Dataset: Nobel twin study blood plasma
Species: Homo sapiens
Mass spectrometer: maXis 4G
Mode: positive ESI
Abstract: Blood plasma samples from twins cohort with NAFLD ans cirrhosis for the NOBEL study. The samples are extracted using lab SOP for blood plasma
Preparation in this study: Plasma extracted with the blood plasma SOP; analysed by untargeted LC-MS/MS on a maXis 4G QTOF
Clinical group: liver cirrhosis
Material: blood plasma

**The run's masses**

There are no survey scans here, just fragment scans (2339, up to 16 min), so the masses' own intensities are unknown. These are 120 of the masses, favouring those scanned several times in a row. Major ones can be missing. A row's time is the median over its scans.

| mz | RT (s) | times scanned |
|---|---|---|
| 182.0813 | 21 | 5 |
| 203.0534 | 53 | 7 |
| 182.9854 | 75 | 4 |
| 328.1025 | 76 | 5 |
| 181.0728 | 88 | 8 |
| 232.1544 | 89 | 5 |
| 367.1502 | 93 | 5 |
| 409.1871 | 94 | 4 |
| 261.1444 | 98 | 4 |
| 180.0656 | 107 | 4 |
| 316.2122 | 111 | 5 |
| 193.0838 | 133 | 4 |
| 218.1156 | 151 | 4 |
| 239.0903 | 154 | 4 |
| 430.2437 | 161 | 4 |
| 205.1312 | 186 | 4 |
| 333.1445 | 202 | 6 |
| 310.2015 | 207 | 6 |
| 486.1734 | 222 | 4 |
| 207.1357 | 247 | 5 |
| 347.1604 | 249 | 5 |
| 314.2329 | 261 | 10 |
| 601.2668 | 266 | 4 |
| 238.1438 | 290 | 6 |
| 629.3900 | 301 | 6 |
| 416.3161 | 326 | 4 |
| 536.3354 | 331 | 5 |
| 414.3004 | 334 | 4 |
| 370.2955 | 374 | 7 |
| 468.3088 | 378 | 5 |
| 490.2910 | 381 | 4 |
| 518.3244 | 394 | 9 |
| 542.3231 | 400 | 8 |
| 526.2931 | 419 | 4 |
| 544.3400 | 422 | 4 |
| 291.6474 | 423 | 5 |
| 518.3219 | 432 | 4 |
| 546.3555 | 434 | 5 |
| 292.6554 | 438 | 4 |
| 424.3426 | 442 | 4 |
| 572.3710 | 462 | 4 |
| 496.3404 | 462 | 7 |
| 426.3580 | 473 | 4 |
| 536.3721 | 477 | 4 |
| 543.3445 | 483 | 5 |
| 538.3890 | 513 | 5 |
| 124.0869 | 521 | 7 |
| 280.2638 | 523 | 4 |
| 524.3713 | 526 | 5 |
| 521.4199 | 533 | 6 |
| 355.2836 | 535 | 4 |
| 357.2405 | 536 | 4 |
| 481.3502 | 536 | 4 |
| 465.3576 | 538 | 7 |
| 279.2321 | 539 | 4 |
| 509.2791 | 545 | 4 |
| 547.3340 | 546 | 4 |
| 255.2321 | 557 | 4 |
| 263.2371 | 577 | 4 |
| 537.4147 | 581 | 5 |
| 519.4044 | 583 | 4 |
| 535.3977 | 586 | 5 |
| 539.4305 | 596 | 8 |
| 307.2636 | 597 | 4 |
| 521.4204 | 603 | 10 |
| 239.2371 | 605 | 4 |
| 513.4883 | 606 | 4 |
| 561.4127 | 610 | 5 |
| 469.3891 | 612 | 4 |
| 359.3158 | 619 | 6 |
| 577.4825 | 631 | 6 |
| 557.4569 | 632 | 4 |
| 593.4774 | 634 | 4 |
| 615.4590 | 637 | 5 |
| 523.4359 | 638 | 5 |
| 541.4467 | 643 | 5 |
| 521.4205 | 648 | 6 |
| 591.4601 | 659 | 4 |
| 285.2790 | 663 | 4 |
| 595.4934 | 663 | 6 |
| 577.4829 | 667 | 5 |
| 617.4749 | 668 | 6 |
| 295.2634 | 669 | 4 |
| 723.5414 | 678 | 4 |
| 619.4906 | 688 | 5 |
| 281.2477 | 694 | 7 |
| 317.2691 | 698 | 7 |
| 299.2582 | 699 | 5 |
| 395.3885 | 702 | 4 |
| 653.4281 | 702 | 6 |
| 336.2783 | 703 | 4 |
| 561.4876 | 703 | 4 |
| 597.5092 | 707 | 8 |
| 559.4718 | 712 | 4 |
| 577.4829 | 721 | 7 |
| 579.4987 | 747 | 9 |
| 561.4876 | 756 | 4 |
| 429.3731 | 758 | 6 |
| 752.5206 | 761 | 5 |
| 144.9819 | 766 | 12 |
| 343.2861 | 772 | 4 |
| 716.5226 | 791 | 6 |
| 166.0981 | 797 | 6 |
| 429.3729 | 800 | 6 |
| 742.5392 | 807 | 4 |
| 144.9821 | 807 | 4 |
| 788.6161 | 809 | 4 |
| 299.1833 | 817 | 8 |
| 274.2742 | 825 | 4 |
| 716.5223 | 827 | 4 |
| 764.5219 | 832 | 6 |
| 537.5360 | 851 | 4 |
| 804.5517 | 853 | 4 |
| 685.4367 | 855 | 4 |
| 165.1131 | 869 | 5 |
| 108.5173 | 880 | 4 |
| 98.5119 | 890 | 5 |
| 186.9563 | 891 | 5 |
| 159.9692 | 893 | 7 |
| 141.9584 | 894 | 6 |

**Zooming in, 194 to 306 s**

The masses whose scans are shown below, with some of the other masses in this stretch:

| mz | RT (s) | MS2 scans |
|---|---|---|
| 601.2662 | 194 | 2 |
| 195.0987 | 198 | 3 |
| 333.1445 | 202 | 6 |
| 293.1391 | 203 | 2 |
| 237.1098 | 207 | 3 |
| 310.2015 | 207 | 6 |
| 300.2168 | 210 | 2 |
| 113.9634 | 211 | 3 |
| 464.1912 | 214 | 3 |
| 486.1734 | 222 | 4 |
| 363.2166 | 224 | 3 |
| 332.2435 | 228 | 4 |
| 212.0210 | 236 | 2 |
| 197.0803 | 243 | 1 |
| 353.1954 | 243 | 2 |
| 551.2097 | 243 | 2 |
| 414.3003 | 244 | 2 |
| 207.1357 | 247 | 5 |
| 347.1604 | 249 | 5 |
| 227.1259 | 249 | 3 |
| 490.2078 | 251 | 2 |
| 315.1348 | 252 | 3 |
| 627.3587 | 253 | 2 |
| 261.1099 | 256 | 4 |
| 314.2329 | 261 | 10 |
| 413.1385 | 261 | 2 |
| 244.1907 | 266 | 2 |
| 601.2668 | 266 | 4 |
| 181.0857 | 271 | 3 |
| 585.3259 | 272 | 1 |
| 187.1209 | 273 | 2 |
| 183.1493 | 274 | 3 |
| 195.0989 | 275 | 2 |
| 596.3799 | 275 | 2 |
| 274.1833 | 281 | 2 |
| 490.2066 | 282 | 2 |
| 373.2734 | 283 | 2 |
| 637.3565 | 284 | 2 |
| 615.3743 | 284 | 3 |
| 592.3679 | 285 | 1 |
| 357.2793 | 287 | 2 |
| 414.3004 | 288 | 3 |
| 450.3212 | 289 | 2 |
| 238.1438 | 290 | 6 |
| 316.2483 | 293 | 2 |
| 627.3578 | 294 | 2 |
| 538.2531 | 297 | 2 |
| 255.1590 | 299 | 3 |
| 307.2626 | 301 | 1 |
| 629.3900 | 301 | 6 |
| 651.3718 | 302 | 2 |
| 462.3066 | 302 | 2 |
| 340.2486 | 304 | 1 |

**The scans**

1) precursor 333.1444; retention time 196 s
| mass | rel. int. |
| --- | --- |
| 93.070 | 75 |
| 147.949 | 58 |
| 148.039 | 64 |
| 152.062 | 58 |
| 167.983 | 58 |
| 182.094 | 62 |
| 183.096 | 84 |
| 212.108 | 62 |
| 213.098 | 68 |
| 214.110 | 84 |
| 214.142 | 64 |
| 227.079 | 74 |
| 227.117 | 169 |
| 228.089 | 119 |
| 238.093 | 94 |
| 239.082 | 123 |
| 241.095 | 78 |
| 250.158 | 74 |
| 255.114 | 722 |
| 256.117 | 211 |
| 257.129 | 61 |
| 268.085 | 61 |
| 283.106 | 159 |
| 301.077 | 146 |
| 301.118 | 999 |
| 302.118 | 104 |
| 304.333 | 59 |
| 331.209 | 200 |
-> C17H21N2O5+; most likely C17H20N2O5 as [M+H]+. No structure assigned.
Peak assignments: 93.070 C7H9+ | 148.039 C8H6NO2+ | 227.117 C14H15N2O+ | 228.089 C13H12N2O2+• | 239.082 C14H11N2O2+ | 257.129 C15H17N2O2+ | 283.106 C16H15N2O3+ | 301.118 C16H17N2O4+

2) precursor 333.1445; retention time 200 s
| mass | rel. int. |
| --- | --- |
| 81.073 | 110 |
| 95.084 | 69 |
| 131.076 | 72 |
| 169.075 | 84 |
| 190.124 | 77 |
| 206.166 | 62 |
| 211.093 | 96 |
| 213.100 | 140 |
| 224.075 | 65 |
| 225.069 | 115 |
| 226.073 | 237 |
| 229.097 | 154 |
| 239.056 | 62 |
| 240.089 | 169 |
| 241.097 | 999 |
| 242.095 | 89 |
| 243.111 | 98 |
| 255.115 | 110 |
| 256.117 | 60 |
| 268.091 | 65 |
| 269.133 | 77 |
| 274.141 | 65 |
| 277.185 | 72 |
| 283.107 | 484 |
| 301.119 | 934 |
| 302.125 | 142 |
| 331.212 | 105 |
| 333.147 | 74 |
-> C17H21N2O5+; most likely C17H20N2O5 as [M+H]+. No structure assigned.
Peak assignments: 169.075 C11H9N2+ | 213.100 C10H15NO4+• | 226.073 C13H10N2O2+• | 229.097 C13H13N2O2+ | 240.089 C14H12N2O2+• | 241.097 C14H13N2O2+ | 256.117 C12H18NO5+ | 283.107 C16H15N2O3+ | 301.119 C16H17N2O4+ | 302.125 C16H18N2O4+• | 333.147 C17H21N2O5+ precursor

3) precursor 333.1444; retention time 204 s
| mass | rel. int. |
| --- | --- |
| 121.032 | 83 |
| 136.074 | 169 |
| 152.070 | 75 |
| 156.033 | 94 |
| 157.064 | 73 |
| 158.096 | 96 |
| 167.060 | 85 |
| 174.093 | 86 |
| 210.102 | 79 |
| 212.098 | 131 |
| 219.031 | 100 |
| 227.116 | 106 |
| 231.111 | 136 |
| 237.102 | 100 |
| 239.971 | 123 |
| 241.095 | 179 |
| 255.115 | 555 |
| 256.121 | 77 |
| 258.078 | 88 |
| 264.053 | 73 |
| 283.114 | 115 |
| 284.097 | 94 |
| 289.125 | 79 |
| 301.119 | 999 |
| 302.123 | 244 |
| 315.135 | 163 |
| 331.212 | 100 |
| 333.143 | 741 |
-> C17H21N2O5+; most likely C17H20N2O5 as [M+H]+. No structure assigned. This scan alone may not settle the call.
Peak assignments: 152.070 C8H10NO2+ | 157.064 C11H9O+ | 158.096 C11H12N+ | 167.060 C11H7N2+ | 237.102 C15H13N2O+ | 241.095 C11H15NO5+• | 301.119 C16H17N2O4+ | 315.135 C17H19N2O4+ | 333.143 C17H21N2O5+ precursor

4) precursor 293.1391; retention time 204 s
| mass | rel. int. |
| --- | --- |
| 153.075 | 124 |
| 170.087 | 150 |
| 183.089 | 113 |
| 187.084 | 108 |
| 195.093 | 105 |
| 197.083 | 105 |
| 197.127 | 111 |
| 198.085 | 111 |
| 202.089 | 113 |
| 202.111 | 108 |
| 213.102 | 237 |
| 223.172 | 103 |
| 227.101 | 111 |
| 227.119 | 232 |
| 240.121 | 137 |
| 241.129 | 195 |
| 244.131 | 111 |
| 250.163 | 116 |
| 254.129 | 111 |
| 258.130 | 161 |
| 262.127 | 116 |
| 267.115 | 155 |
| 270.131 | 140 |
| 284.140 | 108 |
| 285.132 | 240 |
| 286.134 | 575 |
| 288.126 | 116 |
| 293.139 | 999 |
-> Probably not a sample metabolite as such: calcium adduct ion, CaC10H25N2O5+. This scan alone may not settle the call.

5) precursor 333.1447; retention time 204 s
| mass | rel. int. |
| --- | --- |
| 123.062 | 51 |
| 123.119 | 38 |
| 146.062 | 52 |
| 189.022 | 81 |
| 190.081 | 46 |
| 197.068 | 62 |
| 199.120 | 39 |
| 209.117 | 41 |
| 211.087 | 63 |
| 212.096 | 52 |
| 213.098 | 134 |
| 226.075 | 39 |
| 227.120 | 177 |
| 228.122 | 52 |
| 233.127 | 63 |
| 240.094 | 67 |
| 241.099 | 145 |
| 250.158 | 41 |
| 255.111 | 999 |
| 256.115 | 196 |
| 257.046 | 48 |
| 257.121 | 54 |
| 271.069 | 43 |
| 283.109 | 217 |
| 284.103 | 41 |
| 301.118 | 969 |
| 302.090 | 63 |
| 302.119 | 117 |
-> The ion is C17H21N2O5+. This scan alone may not settle the call.

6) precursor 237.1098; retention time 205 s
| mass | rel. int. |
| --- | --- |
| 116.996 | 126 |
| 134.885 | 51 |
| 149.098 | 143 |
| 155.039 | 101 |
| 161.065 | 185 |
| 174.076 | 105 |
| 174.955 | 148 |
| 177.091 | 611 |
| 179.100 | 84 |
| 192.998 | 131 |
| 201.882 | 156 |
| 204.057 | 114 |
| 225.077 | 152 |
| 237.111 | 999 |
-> Best ion formula, uncertain: C11H18NaO4+. This scan alone may not settle the call.

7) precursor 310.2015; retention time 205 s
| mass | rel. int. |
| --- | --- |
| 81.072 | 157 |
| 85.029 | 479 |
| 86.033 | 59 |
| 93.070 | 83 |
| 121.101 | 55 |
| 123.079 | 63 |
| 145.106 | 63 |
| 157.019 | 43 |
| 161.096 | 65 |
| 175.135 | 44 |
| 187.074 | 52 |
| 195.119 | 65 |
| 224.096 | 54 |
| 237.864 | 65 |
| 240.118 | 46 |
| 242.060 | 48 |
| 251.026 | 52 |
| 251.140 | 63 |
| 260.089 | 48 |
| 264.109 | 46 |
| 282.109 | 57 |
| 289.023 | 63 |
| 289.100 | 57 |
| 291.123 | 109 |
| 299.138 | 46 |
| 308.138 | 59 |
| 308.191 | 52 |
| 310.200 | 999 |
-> Best ion formula, uncertain: C17H28NO4+.

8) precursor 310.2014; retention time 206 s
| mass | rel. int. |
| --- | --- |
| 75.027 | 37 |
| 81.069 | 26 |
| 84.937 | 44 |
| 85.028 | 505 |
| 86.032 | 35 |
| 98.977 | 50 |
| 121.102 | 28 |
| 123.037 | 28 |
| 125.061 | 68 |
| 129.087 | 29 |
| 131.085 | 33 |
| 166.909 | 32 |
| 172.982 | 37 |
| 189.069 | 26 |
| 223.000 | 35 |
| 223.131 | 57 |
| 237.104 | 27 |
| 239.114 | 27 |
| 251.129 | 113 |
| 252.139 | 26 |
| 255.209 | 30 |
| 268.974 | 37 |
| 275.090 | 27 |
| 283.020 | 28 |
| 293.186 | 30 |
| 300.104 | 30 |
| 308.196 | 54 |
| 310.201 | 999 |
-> The ion is C17H28NO4+. Likely class: Fatty Acyls.
Peak assignments: 81.069 C6H9+ | 85.028 C4H5O2+ | 131.085 C10H11+ | 310.201 C17H28NO4+ precursor

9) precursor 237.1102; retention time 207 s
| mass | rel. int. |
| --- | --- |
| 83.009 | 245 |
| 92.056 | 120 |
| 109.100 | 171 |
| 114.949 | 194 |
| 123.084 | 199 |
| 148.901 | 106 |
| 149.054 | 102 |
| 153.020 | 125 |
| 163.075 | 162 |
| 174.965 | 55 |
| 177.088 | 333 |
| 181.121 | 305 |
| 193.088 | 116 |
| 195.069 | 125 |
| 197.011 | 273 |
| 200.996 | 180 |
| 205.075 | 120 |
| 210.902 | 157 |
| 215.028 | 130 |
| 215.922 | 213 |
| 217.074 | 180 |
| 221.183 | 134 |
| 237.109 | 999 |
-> Best ion formula, uncertain: C11H18NaO4+. This scan alone may not settle the call.

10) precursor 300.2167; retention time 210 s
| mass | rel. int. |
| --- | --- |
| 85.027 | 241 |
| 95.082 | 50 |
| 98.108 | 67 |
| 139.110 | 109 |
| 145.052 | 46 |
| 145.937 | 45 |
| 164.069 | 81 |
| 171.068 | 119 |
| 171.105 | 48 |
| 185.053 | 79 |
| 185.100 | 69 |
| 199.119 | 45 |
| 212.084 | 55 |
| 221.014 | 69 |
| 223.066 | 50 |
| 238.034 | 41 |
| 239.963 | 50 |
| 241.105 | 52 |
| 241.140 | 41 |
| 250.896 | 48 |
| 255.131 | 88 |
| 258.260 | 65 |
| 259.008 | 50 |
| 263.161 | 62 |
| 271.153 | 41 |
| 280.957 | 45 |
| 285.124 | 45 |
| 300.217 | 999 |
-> The ion is C16H30NO4+. This scan alone may not settle the call.

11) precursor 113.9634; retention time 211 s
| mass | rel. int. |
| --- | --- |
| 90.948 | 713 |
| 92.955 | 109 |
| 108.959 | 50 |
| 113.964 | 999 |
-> Probably not a sample metabolite as such: iron adduct ion, FeC2H4NO+. This scan alone may not settle the call.

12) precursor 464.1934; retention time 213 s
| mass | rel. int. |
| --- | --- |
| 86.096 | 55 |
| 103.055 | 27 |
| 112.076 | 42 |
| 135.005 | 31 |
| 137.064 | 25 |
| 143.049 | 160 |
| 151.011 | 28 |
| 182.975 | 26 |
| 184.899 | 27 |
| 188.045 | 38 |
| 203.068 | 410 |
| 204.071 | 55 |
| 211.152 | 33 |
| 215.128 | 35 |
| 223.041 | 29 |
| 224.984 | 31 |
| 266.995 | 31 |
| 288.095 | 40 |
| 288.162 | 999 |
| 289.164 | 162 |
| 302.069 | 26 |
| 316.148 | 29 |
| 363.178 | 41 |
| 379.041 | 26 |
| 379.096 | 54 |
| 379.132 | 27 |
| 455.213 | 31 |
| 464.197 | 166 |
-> Best ion formula, uncertain: C23H30NO9+. This scan alone may not settle the call.

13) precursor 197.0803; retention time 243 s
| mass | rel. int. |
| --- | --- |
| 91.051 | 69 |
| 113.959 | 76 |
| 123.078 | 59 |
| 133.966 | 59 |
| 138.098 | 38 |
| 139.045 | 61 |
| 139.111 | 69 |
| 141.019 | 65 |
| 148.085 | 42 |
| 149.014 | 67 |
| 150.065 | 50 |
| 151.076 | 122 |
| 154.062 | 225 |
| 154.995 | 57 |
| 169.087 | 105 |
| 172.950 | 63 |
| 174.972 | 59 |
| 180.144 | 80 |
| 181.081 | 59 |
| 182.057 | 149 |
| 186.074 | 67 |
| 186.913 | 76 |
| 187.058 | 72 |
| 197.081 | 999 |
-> Best ion formula, uncertain: C10H13O4+.

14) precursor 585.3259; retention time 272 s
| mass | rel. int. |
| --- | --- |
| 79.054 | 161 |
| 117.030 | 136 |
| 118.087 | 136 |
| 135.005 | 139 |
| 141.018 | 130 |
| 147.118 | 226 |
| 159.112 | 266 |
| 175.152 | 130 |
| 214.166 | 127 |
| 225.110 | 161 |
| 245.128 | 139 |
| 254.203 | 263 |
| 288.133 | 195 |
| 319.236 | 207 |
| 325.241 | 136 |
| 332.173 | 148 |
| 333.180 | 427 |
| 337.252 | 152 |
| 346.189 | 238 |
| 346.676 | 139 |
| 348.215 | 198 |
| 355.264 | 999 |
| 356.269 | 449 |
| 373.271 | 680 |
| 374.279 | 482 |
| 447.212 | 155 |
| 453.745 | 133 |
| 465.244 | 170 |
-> The ion is C30H49O11+. Some main peaks are unassigned, so the spectrum may be mixed.

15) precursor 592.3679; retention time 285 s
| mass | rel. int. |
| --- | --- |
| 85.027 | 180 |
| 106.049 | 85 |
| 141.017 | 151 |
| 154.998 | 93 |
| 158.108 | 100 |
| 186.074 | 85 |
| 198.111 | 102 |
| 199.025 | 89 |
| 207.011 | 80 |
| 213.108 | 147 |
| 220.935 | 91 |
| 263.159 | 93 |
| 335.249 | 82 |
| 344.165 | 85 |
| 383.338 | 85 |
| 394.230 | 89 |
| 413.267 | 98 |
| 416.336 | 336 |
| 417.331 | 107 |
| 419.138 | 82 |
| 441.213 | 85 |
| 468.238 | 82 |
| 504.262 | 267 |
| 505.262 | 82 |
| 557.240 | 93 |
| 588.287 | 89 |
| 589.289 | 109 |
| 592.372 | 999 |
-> Mass differences fit C6H8O6 to 416.336.

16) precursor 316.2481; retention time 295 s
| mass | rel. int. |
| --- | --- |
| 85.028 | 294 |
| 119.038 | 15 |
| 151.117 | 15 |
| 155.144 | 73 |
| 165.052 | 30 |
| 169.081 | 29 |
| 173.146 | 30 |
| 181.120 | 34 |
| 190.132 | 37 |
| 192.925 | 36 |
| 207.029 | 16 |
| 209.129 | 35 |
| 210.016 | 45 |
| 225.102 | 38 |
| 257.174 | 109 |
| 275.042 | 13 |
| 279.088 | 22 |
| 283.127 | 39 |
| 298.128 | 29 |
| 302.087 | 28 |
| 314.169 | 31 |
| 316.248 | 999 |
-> The ion is C17H34NO4+.

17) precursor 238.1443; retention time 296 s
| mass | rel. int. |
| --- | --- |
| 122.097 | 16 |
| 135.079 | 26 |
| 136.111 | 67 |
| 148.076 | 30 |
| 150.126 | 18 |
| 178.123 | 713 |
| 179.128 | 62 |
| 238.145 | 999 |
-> C13H20NO3+; most likely C13H19NO3 as [M+H]+. No structure assigned.
Peak assignments: 148.076 C9H10NO+ | 178.123 C11H16NO+ | 238.145 C13H20NO3+ precursor

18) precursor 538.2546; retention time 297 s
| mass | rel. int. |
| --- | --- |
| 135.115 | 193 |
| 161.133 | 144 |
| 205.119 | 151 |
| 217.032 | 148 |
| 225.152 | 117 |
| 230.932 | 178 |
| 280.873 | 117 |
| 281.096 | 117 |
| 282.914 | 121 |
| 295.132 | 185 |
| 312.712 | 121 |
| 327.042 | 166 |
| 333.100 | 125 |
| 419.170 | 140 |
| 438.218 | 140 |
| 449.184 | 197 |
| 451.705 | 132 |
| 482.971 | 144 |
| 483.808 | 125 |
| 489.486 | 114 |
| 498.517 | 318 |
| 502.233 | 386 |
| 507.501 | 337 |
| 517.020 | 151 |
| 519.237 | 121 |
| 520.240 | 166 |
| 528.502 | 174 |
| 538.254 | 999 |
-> Best ion formula, uncertain: C29H36N3O7+.

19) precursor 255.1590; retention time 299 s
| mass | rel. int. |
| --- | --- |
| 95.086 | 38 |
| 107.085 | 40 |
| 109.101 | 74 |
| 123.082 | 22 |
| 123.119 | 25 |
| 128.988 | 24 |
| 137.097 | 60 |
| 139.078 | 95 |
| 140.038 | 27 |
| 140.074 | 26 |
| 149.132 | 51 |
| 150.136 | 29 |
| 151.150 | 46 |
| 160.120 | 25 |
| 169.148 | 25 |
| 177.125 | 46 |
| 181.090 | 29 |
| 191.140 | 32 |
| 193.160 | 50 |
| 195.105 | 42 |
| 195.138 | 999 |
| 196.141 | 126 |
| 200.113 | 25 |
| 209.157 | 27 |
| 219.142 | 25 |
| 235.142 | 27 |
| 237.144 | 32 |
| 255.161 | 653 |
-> Mass differences fit C2H4O2 to 195.138. Formula candidates: C14H23O4+ 0.55. If right, neutral C14H22O4, [M+H]+. Assuming C14H23O4+: assigned ions: 195.138 C12H19O2+, 193.160 C13H21O+, 149.132 C11H17+, 137.097 C9H13O+, 109.101 C8H13+, 107.085 C8H11+.

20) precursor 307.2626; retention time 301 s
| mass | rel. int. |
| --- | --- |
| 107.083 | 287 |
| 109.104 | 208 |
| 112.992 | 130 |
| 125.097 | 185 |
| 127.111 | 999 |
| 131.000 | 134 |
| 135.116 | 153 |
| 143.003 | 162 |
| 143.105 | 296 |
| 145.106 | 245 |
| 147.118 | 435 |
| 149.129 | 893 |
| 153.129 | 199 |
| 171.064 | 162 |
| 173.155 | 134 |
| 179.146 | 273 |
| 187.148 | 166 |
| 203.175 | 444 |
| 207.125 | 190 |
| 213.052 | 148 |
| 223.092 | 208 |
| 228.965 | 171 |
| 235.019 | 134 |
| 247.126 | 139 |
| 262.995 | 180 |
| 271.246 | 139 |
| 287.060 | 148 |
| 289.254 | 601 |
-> The ion is C20H35O2+. Some main peaks are unassigned, so the spectrum may be mixed.

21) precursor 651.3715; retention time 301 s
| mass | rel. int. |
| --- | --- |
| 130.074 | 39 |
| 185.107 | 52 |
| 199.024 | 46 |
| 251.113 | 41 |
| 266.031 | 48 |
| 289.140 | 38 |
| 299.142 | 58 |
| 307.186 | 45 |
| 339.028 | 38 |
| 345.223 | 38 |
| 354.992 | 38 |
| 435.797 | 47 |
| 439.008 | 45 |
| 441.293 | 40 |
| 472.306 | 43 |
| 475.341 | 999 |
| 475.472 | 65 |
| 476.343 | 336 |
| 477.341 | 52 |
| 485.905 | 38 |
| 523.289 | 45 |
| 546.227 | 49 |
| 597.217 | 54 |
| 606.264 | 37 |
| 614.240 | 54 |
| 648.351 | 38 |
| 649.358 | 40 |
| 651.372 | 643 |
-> C33H56NaO11+; most likely C33H56O11 as [M+Na]+. No structure assigned. Likely class: Steroids and steroid derivatives.
Peak assignments: 199.024 C8H7O6+ | 251.113 C10H19O7+ | 299.142 C22H19O+ | 477.341 C25H49O8+ | 651.372 C33H56NaO11+ precursor

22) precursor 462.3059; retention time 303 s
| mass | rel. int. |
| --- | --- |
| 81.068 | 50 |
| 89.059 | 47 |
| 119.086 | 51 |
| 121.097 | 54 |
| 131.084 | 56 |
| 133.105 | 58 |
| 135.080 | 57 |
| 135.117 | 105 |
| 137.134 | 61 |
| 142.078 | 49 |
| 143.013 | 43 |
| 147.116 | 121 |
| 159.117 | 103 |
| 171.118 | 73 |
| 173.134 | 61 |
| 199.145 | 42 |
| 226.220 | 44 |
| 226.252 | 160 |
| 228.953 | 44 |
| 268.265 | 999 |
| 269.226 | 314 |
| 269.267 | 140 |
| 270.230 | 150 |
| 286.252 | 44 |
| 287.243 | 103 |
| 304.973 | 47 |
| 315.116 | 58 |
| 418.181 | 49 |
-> Fragments with one fitting formula: 159.117 C12H15+, 135.117 C10H15+, 135.080 C9H11O+, 121.097 C4H13N2O2+.

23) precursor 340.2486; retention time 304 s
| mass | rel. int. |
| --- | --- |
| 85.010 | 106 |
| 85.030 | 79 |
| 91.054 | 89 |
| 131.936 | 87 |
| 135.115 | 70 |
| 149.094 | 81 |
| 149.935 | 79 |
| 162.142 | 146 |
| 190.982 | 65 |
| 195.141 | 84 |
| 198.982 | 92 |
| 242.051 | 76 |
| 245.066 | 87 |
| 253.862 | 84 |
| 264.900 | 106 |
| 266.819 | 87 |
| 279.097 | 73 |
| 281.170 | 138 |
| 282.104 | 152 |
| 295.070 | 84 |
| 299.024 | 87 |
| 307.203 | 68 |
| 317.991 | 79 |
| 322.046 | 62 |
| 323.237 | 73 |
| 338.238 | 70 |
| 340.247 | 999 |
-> Best ion formula, uncertain: C19H34NO4+. This scan alone may not settle the call.

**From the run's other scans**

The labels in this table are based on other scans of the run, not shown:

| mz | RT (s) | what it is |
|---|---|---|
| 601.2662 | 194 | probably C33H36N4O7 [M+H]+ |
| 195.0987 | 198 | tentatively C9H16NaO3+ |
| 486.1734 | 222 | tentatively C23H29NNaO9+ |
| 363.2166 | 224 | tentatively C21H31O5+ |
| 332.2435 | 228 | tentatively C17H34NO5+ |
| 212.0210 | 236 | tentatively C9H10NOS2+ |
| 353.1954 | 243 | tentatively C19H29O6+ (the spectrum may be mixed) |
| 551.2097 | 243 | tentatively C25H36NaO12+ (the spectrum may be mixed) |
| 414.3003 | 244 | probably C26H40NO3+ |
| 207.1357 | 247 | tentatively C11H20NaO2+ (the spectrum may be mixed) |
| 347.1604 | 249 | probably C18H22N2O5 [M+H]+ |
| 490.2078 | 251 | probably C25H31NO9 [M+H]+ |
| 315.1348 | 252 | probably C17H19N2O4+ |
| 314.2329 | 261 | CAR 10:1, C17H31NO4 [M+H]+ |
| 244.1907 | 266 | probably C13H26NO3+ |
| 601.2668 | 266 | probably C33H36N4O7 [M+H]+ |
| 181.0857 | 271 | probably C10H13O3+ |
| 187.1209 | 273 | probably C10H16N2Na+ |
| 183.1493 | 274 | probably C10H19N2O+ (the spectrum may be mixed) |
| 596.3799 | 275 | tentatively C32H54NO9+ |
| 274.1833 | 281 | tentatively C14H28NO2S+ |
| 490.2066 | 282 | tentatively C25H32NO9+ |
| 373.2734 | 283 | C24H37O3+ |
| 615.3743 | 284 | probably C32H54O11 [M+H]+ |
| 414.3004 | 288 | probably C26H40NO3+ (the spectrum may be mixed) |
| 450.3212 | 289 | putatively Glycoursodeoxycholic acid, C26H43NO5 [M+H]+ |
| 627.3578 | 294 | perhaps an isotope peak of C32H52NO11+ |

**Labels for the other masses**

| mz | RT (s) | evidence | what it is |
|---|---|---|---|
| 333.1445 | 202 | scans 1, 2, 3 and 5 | probably C17H20N2O5 [M+H]+ |
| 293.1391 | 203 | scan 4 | probably a calcium adduct ion |
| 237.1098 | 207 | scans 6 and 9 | tentatively C11H18NaO4+ |
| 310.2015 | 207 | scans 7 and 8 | tentatively C17H28NO4+ |
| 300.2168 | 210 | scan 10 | probably C16H30NO4+ |
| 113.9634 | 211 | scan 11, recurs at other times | probably an iron adduct ion (perhaps background, or a peak's tail) |
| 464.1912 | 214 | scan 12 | tentatively C23H30NO9+ |
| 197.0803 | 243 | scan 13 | tentatively C10H13O4+ |
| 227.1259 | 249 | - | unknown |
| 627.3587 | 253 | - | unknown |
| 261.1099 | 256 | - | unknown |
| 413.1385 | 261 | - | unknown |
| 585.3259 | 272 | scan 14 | probably C30H49O11+ (the spectrum may be mixed) |
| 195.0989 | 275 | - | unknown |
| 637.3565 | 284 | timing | probably [M+Na]+ of the molecule that gives 615.3743 (C32H54O11) |
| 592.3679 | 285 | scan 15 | unknown |
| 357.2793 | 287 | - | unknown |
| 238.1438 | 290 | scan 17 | probably C13H19NO3 [M+H]+ |
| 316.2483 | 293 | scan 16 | probably C17H34NO4+ |
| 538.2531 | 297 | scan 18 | tentatively C29H36N3O7+ |
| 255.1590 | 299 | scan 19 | unknown |
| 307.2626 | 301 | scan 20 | probably C20H35O2+ (the spectrum may be mixed) |
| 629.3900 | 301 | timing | probably [M+H]+ of the molecule that gives 651.3718 (C33H56O11) |
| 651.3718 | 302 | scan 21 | probably C33H56O11 [M+Na]+ |
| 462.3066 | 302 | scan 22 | unknown |
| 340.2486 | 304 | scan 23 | tentatively C19H34NO4+ |

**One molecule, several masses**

- At 284 s, 2 masses probably come from one molecule, C32H54O11: 615.3743 [M+H]+ and 637.3565 [M+Na]+.
- At 302 s, 2 masses probably come from one molecule, C33H56O11: 651.3718 [M+Na]+ and 629.3900 [M+H]+.